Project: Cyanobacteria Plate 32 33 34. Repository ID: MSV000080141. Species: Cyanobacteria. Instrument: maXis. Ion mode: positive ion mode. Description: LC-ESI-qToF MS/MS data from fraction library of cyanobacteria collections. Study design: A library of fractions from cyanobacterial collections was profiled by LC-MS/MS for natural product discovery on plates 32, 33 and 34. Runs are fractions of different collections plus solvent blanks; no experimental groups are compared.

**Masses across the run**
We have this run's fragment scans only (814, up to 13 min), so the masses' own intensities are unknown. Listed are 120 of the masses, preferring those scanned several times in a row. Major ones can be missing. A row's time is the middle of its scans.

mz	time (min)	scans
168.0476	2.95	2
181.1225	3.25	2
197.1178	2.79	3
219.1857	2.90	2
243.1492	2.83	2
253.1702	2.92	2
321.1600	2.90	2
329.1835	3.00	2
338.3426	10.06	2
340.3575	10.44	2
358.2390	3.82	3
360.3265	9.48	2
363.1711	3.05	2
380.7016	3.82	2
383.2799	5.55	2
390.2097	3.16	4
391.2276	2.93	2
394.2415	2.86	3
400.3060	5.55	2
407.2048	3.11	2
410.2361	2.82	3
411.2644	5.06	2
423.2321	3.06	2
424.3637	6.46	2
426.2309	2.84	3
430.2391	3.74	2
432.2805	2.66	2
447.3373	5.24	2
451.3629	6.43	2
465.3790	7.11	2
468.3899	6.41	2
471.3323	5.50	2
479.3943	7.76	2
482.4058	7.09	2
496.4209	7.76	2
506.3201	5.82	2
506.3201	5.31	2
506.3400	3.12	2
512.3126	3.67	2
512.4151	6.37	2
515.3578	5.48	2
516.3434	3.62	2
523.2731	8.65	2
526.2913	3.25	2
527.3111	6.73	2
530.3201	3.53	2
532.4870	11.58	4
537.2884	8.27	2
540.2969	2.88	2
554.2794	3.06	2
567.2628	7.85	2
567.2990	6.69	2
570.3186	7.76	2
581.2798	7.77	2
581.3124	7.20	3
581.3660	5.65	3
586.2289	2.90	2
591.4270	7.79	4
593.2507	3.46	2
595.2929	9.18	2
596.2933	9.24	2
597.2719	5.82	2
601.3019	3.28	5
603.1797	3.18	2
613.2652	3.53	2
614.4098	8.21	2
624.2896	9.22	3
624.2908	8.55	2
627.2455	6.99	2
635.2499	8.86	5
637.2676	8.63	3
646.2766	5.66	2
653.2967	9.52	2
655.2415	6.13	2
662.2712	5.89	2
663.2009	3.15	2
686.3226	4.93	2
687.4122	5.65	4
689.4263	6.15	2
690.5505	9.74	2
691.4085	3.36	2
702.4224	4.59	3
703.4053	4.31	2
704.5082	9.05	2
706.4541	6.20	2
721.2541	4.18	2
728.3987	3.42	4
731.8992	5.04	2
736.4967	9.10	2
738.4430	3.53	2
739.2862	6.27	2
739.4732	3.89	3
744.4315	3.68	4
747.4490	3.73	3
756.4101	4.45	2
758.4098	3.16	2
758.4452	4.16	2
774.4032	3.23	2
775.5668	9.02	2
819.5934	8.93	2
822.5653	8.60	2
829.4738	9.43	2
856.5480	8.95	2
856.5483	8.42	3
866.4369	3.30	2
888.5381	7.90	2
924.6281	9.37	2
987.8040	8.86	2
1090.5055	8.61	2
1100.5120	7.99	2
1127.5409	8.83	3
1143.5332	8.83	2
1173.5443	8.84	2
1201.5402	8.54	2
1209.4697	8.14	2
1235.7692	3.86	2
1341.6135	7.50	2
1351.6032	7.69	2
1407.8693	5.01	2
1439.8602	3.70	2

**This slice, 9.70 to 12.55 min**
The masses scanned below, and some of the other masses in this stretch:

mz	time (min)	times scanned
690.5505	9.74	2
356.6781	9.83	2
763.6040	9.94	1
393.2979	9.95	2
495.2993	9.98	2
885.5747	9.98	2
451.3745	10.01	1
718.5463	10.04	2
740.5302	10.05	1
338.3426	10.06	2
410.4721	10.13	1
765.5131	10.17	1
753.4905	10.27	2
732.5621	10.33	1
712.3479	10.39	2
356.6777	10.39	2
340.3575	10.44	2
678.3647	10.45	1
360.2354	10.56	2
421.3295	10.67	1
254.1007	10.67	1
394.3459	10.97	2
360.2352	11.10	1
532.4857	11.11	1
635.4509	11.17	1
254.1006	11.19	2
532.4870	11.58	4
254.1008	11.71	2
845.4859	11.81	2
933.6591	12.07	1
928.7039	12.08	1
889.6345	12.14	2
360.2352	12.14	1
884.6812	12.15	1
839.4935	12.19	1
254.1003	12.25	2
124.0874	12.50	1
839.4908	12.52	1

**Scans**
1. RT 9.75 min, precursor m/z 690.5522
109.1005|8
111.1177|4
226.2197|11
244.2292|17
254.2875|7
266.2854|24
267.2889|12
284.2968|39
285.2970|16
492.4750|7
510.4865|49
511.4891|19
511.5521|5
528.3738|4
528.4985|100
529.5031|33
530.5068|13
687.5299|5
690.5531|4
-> Precursor loses C6H10O5 to 528.4985, C6H12O6 to 510.4865. Low-mass fragments fit 109.1005 C8H13+. No confident formula. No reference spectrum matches.

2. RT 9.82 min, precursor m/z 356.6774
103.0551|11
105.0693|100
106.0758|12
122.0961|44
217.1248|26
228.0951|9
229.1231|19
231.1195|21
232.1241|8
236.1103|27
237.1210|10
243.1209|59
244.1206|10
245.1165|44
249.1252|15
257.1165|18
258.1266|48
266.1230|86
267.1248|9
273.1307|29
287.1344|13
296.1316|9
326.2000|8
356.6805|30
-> Low-mass fragments fit 122.0961 C8H12N+, 105.0693 C8H9+, 103.0551 C8H7+. No confident formula. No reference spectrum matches.

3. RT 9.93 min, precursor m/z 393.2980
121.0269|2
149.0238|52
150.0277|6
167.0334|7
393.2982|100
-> Likely formula C22H42O4 ([M+Na]+, ion C22H42NaO4+).

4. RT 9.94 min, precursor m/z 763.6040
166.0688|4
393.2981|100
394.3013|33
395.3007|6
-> Comes out with scan 3, and the two masses fit one molecule, C22H42O4, as [M+Na]+ there and [2M+Na]+ here. That would make the ion C44H84NaO8+.

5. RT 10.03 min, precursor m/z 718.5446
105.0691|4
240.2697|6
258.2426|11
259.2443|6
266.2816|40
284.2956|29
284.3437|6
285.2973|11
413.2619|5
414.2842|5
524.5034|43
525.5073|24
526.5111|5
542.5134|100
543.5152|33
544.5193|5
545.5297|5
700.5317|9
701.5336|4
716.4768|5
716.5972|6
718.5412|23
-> [M+H]+ of C39H75NO10; probably CCCCCCCCCCCCCCCC(O)C(COC1OC(C(=O)O)C(O)C(O)C1O)NC(=O)C(O)CCCCCCCCCCCCC or a near isomer. Likely class: Sphingolipids.
Annotated peaks:
105.0691: C8H9+
240.2697: C16H34N+
258.2426: C15H32NO2+
284.2956: C18H38NO+
414.2842: C22H40NO6+
524.5034: C33H66NO3+
542.5134: C33H68NO4+
545.5297: C37H69O2+
700.5317: C39H74NO9+ loss of H2O
718.5412: C39H76NO10+ precursor

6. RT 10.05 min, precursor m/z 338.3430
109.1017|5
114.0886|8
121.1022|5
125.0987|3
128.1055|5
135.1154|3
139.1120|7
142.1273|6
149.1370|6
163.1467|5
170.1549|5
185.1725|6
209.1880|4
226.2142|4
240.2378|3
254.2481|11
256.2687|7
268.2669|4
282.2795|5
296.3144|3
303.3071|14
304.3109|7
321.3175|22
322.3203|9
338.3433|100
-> Composition C22H44NO+; not identified further. A better scan would help confirm this.

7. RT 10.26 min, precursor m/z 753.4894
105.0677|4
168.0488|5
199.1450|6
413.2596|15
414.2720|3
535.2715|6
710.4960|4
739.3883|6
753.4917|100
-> Ion formula probably C38H74O12P+. A better scan would help confirm this.

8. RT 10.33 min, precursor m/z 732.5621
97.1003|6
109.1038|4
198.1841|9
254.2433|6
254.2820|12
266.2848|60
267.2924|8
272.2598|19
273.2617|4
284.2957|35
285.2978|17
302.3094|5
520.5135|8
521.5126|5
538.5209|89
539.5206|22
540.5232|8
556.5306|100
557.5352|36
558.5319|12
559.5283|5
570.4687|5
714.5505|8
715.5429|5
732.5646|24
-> Likely formula C40H77NO10 ([M+H]+, ion C40H78NO10+). Likely class: Sphingolipids.
Structure candidates for C40H77NO10 [M+H]+, most likely first:
0.22 CCCCCCCCCCCCCCCC(O)C(COC1OC(C(=O)O)C(O)C(O)C1O)NC(=O)C(O)CCCCCCCCCCCCCC (in silico)
0.78 other
Annotated peaks:
97.1003: C7H13+
198.1841: C12H24NO+
266.2848: C18H36N+
272.2598: C16H34NO2+
284.2957: C18H38NO+
538.5209: C34H68NO3+
539.5206: C38H67O+
556.5306: C34H70NO4+
559.5283: C34H71O5+
570.4687: C33H64NO6+
714.5505: C40H76NO9+ loss of H2O
732.5646: C40H78NO10+ precursor

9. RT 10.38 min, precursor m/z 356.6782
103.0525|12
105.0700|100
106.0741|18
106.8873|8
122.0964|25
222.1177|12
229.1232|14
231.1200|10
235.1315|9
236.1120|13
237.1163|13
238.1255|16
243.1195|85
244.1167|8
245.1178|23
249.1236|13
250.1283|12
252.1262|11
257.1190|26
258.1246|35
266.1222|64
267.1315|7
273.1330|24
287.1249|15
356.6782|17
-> Low-mass fragments fit 122.0964 C8H12N+, 105.0700 C8H9+. No confident formula. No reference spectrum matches.

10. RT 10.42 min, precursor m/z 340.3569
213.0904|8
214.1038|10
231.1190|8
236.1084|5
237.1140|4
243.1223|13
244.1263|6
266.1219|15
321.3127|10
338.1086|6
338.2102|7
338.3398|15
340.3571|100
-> Composition C22H46NO+; not identified further. A better scan would help confirm this.

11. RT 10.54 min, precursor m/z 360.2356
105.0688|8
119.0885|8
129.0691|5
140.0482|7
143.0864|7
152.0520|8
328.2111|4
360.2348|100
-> Ion formula probably C22H34NOS+.
Structure candidates for C22H33NOS [M+H]+, most likely first:
0.43 Curacin D, C=CCC(CCC=CC=CCCC=CC1CSC(C2CC2C)=N1)OC
0.10 C=CCC(O)CCC(C)=CC=CCCC=CC1CSC(C2CC2C)=N1
0.05 C=CCC(CCC(C)=CC=CCCC=CC1CSC(C2CC2)=N1)OC
0.42 other
Annotated peaks:
105.0688: C8H9+
119.0885: C6H15S+
129.0691: C10H9+
143.0864: C11H11+
152.0520: C8H10NS+
328.2111: C21H30NS+ loss of CH4O
360.2348: C22H34NOS+ precursor

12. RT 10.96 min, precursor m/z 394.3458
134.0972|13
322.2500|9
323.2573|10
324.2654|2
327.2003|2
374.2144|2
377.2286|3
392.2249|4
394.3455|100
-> Composition C28H44N+; not identified further. A better scan would help confirm this.

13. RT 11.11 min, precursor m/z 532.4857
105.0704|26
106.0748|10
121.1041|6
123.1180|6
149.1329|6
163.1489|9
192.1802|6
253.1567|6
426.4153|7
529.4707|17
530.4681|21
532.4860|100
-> Low-mass fragments fit 163.1489 C12H19+, 149.1329 C11H17+, 105.0704 C8H9+. No confident formula. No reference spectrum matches.

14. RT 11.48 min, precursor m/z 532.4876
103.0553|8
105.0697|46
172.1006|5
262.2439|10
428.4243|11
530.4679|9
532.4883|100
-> Low-mass fragments fit 105.0697 C8H9+, 103.0553 C8H7+. No confident formula. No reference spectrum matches.

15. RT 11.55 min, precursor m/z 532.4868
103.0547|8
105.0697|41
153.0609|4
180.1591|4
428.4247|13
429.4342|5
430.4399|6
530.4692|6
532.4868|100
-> Candidate ion formulas, none certain: C38H62N+, score 0.67; C33H62N3O2+, score 0.11. If C38H62N+: fragments: 430.4399 C30H56N+, 428.4247 C30H54N+, 105.0697 C8H9+, 103.0547 C8H7+. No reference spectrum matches.

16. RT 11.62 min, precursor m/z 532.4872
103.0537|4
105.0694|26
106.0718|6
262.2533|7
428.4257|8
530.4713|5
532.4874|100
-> Candidate ion formulas, none certain: C38H62N+, score 0.71; C33H62N3O2+, score 0.10. If C38H62N+: fragments: 428.4257 C30H54N+, 262.2533 C18H32N+, 105.0694 C8H9+, 103.0537 C8H7+. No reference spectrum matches.

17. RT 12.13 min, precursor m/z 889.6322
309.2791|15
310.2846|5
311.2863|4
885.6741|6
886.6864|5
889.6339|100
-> Ion formula probably C50H90NaO11+. This ion alone may not settle the call.

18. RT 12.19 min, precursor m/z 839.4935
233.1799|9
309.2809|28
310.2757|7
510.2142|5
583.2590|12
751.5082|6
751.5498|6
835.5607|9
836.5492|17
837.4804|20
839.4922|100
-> Ion formula probably C46H72NaO12+.

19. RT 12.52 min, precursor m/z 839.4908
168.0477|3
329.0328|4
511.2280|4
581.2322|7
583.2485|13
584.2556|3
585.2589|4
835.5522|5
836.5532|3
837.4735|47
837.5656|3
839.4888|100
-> Ion formula probably C46H72NaO12+.

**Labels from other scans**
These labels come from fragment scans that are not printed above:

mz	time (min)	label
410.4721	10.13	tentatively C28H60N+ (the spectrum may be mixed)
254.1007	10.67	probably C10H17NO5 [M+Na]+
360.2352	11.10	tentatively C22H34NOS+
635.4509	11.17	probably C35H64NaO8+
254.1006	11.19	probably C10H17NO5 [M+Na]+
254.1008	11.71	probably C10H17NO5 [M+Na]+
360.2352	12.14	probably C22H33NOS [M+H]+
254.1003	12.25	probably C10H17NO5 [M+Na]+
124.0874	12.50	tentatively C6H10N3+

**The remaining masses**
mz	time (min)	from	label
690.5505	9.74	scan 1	unlabelled
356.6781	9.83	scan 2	unlabelled
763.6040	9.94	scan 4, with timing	probably [2M+Na]+ of the molecule that gives 393.2979 (C22H42O4)
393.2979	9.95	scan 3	probably C22H42O4 [M+Na]+
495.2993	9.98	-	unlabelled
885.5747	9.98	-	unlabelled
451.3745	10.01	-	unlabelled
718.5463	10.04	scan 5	likely CCCCCCCCCCCCCCCC(O)C(COC1OC(C(=O)O)C(O)C(O)C1O)NC(=O)C(O)CCCCCCCCCCCCC or an isomer, C39H75NO10 [M+H]+
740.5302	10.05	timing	probably [M+Na]+ of the molecule that gives 718.5463 (C39H75NO10)
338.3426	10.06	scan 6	probably C22H44NO+
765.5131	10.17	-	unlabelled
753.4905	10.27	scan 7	tentatively C38H74O12P+
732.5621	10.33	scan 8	probably C40H77NO10 [M+H]+
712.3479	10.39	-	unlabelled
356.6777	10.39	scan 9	unlabelled
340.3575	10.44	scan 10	probably C22H46NO+
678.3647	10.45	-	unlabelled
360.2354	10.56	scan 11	tentatively C22H34NOS+
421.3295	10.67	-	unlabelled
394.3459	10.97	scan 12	probably C28H44N+
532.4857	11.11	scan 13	unlabelled
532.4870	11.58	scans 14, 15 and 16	unlabelled
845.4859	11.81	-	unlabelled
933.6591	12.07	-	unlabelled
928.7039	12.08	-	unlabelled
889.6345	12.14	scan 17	tentatively C50H90NaO11+
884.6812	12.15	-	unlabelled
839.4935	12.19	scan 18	tentatively C46H72NaO12+
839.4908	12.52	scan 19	tentatively C46H72NaO12+

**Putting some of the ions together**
- At 9.95 min, 2 masses probably come from one molecule, C22H42O4: 393.2979 [M+Na]+ and 763.6040 [2M+Na]+.
- At 10.04 min, 2 masses probably come from one molecule, likely CCCCCCCCCCCCCCCC(O)C(COC1OC(C(=O)O)C(O)C(O)C1O)NC(=O)C(O)CCCCCCCCCCCCC or an isomer (C39H75NO10): 718.5463 [M+H]+ and 740.5302 [M+Na]+.